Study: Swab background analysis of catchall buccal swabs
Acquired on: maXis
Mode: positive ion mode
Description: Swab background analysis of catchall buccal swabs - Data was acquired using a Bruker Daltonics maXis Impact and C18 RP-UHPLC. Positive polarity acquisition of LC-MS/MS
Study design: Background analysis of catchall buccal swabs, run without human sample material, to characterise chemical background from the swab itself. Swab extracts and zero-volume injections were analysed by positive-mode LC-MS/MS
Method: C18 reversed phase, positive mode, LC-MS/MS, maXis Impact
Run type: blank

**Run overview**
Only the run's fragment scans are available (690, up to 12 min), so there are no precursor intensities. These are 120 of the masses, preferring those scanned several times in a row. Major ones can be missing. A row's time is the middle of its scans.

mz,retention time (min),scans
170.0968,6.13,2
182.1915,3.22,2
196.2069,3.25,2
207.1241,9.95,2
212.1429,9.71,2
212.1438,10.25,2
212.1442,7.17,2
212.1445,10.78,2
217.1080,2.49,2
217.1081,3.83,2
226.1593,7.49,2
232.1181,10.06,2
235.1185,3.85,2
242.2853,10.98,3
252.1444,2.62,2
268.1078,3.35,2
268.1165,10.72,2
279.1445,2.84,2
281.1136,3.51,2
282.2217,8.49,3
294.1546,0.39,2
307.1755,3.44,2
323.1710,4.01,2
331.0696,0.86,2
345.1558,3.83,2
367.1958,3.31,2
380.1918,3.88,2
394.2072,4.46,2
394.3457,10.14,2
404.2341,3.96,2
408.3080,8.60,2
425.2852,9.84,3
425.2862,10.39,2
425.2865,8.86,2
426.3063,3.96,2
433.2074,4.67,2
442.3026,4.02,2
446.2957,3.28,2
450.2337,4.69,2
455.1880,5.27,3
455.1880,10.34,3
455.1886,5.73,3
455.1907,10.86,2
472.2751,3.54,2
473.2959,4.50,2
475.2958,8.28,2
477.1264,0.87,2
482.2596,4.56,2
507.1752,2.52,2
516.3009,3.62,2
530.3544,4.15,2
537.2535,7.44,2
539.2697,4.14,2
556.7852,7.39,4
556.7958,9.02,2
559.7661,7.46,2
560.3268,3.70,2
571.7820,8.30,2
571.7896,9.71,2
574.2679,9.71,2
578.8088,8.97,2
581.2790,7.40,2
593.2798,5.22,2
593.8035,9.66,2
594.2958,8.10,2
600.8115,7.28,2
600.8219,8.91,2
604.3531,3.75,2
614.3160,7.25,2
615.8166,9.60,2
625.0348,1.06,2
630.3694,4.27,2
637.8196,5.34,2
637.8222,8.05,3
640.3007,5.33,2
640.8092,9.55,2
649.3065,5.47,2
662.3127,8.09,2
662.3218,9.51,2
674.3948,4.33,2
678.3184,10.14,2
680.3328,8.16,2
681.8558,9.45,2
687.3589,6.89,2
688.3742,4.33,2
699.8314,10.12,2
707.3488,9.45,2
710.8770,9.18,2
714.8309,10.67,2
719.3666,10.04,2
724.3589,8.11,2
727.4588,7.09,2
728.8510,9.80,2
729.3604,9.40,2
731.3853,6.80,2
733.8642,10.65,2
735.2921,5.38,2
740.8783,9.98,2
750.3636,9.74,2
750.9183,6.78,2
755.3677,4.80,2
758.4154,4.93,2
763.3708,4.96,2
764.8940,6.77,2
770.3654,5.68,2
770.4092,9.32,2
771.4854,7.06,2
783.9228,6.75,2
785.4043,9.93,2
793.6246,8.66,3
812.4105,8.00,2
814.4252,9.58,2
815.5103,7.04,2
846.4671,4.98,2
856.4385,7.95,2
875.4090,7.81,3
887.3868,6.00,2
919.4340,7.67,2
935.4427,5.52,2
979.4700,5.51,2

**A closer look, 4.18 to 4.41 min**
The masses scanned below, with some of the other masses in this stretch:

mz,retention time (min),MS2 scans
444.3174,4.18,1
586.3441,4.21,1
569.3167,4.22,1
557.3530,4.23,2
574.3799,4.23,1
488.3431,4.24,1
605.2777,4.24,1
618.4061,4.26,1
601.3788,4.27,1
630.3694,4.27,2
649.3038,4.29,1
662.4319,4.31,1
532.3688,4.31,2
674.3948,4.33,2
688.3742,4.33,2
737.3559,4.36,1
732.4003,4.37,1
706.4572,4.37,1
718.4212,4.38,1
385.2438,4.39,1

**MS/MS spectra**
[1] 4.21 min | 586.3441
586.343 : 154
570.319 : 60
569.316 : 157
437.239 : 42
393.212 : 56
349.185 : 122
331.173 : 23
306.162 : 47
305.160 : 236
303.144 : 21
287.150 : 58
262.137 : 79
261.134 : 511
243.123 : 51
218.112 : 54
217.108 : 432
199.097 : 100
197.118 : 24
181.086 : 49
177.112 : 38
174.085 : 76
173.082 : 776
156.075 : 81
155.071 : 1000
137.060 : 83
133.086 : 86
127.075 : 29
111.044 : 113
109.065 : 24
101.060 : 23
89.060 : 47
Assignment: Assigned ions: 261.134 C12H21O6+, 217.108 C10H17O5+, 173.082 C8H13O4+, 155.071 C8H11O3+. C26H52NO13+; most likely C26H48O13 as [M+NH4]+. No structure assigned.

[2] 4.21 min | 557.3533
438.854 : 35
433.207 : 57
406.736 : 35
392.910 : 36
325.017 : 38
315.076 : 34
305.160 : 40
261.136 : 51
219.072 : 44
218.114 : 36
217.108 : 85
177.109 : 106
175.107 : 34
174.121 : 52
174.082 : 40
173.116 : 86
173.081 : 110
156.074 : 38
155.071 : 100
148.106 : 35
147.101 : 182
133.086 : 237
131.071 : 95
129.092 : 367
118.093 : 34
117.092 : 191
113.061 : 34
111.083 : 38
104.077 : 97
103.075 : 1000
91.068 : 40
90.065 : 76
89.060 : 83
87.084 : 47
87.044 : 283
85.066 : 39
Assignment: Assigned product ions: 129.092 C7H13O2+, 103.075 C5H11O2+, 87.044 C4H7O2+. Tentatively C=CCOCCOCCOCCOCCOCCOCCOCCOCCOCCOCCOCCOC (C26H52O12, [M+H]+).
Ranked candidates for C26H52O12 [M+H]+: C=CCOCCOCCOCCOCCOCCOCCOCCOCCOCCOCCOCCOC: 0.57 | COCCOCCOCCOCCOCCOCCOCCOCCOCCOCCOC1CCCCO1: 0.06 | C=COCCCOCCOCCOCCOCCOCCOCCOCCOCCOCCOCCOC: 0.03 | other: 0.34

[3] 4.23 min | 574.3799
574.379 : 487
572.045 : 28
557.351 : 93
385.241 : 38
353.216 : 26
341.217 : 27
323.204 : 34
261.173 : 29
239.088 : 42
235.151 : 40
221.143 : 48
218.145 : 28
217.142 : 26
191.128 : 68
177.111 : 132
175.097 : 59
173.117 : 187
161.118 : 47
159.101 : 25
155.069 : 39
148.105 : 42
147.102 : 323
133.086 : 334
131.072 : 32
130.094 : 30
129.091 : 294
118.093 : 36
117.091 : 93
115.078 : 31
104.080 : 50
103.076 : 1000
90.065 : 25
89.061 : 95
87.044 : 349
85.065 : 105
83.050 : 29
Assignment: Elutes with scan 2, and together they fit one molecule, C26H52O12, as [M+H]+ there and [M+NH4]+ here. The ion is then C26H56NO12+.
Ranked candidates for C26H52O12 [M+NH4]+: C=CCOCCOCCOCCOCCOCCOCCOCCOCCOCCOCCOCCOC: 0.50 | COCCOCCOCCOCCOCCOCCOCCOCCOCCOCCOC1CCCCO1: 0.06 | COCCOCCOCCOCCOCCOCCOCCOCCOCCOCCC(=O)OC(C)(C)C: 0.05 | other: 0.39

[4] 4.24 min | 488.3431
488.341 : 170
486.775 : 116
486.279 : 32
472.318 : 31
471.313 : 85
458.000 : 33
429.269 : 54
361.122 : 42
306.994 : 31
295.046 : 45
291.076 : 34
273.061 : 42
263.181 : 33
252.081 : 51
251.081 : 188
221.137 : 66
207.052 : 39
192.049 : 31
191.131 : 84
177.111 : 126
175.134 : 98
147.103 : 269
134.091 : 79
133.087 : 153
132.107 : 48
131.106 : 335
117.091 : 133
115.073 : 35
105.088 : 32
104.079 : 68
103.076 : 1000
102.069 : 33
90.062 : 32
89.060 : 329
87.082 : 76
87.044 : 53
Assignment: Assigned ions: 131.106 C7H15O2+, 103.076 C5H11O2+, 89.060 C4H9O2+. C22H50NO10+; most likely C22H46O10 as [M+NH4]+. No structure assigned. Likely class: Organooxygen compounds.
Ranked candidates for C22H46O10 [M+NH4]+: CCCOCCOCCOCCOCCOCCOCCOCCOCCOCCOC: 0.49 | COCCOCCOCCOCCOCCOCCOCCOCCOCCOC(C)C: 0.14 | other: 0.37

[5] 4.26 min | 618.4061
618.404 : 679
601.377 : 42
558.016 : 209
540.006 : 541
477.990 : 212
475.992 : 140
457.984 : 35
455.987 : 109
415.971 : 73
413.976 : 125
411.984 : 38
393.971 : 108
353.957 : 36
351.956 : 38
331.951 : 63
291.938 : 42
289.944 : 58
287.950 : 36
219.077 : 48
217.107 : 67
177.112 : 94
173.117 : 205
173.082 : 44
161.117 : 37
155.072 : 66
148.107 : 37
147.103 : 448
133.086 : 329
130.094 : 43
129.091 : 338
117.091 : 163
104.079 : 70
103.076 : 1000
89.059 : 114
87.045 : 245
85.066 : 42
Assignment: Assigned ions: 147.103 C7H15O3+, 103.076 C5H11O2+. C28H60NO13+; most likely C28H56O13 as [M+NH4]+. No structure assigned.
Ranked candidates for C28H56O13 [M+NH4]+: C=CCOCCOCCOCCOCCOCCOCCOCCOCCOCCOCCOCCOCCOC: 0.25 | other: 0.75

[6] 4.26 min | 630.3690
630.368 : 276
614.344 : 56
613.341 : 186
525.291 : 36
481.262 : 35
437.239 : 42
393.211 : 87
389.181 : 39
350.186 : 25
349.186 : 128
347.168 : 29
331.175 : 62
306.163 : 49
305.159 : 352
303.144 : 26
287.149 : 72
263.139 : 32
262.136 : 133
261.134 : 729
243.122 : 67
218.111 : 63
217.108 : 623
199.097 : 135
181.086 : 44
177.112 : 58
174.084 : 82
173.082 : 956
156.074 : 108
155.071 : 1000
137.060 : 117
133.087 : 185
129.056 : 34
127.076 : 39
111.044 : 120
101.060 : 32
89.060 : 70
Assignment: Precursor loses NH3 to 613.341. Assigned product ions: 613.341 C28H53O14+, 305.159 C14H25O7+, 261.134 C12H21O6+, 217.108 C10H17O5+, 173.082 C8H13O4+, 155.071 C8H11O3+. C28H56NO14+; most likely C28H52O14 as [M+NH4]+. No structure assigned.

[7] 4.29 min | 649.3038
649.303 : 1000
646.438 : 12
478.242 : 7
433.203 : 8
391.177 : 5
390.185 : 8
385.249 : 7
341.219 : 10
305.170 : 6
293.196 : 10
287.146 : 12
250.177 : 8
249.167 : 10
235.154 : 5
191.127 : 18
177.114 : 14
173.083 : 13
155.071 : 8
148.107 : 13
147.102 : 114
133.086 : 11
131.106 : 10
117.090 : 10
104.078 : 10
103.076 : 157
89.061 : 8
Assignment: Small ions: 89.061 C4H9O2+. Formula candidates: C30H49O15+, score 0.28. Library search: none.

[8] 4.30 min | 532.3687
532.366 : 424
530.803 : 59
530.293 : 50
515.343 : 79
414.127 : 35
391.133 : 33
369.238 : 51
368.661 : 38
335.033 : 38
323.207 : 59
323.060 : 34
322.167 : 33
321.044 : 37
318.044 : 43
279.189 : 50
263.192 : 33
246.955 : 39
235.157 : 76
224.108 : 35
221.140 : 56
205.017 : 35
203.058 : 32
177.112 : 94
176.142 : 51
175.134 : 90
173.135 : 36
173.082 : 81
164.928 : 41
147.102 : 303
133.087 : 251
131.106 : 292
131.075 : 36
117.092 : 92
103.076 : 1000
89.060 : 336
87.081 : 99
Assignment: Assigned ions: 147.102 C7H15O3+, 131.106 C7H15O2+, 103.076 C5H11O2+, 89.060 C4H9O2+. C24H54NO11+; most likely C24H50O11 as [M+NH4]+. No structure assigned. Likely class: Organooxygen compounds.

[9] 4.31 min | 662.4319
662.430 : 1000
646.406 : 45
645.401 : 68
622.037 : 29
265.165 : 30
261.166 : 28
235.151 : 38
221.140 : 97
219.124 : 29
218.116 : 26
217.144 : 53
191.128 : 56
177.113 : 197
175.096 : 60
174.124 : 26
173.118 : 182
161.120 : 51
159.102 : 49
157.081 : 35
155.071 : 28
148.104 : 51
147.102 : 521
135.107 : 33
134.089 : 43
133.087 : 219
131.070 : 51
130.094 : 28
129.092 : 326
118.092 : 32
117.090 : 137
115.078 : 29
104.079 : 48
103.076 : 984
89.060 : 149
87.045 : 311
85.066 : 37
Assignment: Peaks explained: 147.102 C7H15O3+, 129.092 C7H13O2+, 103.076 C5H11O2+. C30H64NO14+; most likely C30H60O14 as [M+NH4]+. No structure assigned.
Ranked candidates for C30H60O14 [M+NH4]+: C=CCOCCOCCOCCOCCOCCOCCOCCOCCOCCOCCOCCOCCOCCOC: 0.18 | C=C(C)OCCOCCOCCOCCOCCOCCOCCOCCOCCOCCOCCOCCOCCOC (in silico): 0.03 | other: 0.79

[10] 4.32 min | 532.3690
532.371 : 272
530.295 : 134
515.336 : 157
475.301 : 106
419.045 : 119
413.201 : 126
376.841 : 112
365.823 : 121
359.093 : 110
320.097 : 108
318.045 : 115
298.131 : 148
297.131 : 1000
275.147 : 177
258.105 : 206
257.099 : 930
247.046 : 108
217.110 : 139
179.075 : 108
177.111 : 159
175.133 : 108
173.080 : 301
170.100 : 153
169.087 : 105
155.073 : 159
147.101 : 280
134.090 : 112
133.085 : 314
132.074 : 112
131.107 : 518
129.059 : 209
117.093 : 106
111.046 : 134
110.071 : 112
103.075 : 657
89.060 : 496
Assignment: Ion formula C24H54NO11+; adduct and structure open. This scan alone may not settle the call.

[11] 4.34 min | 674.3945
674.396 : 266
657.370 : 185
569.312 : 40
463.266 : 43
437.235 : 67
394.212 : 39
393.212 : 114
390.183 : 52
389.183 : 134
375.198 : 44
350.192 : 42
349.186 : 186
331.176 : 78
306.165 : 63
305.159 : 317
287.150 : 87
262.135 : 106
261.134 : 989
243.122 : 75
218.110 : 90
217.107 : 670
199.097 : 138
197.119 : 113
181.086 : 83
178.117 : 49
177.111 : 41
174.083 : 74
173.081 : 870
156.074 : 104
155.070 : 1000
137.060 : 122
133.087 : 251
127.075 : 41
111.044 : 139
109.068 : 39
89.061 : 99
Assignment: Assigned ions: 261.134 C12H21O6+, 217.107 C10H17O5+, 173.081 C8H13O4+, 155.070 C8H11O3+. C30H60NO15+; most likely C30H56O15 as [M+NH4]+. No structure assigned.

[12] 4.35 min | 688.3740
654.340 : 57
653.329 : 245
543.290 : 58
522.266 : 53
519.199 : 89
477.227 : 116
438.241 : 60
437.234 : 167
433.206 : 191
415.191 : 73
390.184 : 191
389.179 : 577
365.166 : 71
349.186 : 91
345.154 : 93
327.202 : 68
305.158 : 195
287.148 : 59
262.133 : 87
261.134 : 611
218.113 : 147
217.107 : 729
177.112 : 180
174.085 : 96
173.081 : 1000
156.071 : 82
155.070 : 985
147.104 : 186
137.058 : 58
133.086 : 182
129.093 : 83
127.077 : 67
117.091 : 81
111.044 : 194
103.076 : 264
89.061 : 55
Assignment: C30H58NO16+; most likely C30H54O16 as [M+NH4]+. No structure assigned. Likely class: Carboxylic acids and derivatives.
Ranked candidates for C30H54O16 [M+NH4]+: O=C(O)CCCCC(=O)OCCOCCOCCOCCOCCOCCOCCOCCOCCOC(=O)CCCCC(=O)O: 0.26 | other: 0.74

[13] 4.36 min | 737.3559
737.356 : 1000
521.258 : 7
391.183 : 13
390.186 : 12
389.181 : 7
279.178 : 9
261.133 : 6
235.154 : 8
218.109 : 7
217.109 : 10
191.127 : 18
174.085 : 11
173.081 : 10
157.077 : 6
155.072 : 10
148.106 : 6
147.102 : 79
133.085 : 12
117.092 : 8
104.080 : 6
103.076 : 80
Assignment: Formula: undetermined. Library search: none.

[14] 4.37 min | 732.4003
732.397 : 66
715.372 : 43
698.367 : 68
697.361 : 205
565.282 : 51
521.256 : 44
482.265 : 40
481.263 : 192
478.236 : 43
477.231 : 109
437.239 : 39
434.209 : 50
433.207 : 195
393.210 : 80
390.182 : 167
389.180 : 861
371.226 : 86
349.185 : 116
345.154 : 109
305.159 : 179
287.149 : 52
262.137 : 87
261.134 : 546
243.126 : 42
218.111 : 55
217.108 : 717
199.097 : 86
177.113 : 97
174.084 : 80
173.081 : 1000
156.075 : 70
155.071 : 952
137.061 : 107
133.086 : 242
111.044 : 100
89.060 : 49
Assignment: Precursor loses H2O + NH3 to 697.361. Peaks explained: 389.180 C18H29O9+, 217.108 C10H17O5+, 173.081 C8H13O4+, 155.071 C8H11O3+. Best ion formula, uncertain: C32H62NO17+.

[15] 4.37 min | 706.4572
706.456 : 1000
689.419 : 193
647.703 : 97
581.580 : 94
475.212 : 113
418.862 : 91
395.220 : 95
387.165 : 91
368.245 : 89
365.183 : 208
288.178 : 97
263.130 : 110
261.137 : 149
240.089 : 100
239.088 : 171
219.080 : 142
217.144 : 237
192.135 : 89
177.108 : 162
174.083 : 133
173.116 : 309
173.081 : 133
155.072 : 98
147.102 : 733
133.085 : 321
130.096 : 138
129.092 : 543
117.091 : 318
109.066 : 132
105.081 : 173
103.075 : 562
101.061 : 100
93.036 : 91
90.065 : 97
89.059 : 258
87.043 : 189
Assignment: Best ion formula, uncertain: C32H68NO15+. This scan alone may not settle the call.

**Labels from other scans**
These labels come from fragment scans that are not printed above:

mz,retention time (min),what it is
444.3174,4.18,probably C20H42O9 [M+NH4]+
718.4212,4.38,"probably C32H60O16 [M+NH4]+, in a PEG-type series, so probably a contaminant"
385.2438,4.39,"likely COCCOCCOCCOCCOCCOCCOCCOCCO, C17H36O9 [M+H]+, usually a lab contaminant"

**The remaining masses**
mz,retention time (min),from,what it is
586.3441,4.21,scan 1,"probably C26H48O13 [M+NH4]+, in a PEG-type series, so probably a contaminant"
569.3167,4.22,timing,"probably [M+H]+ of the molecule that gives 586.3441 (C26H48O13), in a PEG-type series, so probably a contaminant"
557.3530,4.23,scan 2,"tentatively C=CCOCCOCCOCCOCCOCCOCCOCCOCCOCCOCCOCCOC, C26H52O12 [M+H]+, usually a lab contaminant"
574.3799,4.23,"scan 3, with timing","probably [M+NH4]+ of the molecule that gives 557.3530 (tentatively C=CCOCCOCCOCCOCCOCCOCCOCCOCCOCCOCCOCCOC), usually a lab contaminant"
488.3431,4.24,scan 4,probably C22H46O10 [M+NH4]+
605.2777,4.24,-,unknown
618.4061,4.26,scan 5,"probably C28H56O13 [M+NH4]+, in a PEG-type series, so probably a contaminant"
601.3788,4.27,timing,"probably [M+H]+ of the molecule that gives 618.4061 (C28H56O13), in a PEG-type series, so probably a contaminant"
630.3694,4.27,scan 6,"probably C28H52O14 [M+NH4]+, in a PEG-type series, so probably a contaminant"
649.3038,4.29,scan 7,unknown
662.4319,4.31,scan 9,"probably C30H60O14 [M+NH4]+, in a PEG-type series, so probably a contaminant"
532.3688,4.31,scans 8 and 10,probably C24H50O11 [M+NH4]+
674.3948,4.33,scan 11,"probably C30H56O15 [M+NH4]+, in a PEG-type series, so probably a contaminant"
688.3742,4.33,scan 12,probably C30H54O16 [M+NH4]+
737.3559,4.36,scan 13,unknown
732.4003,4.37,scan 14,tentatively C32H62NO17+
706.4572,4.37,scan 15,"tentatively C32H68NO15+, in a PEG-type series, so probably a contaminant"

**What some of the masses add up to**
- At 4.21 min, 2 masses probably come from one molecule, C26H48O13, in a PEG-type series, so probably a contaminant: 586.3441 [M+NH4]+ and 569.3167 [M+H]+.
- At 4.23 min, 2 masses probably come from one molecule, tentatively C=CCOCCOCCOCCOCCOCCOCCOCCOCCOCCOCCOCCOC (C26H52O12), usually a lab contaminant: 557.3530 [M+H]+ and 574.3799 [M+NH4]+.
- At 4.26 min, 2 masses probably come from one molecule, C28H56O13, in a PEG-type series, so probably a contaminant: 618.4061 [M+NH4]+ and 601.3788 [M+H]+.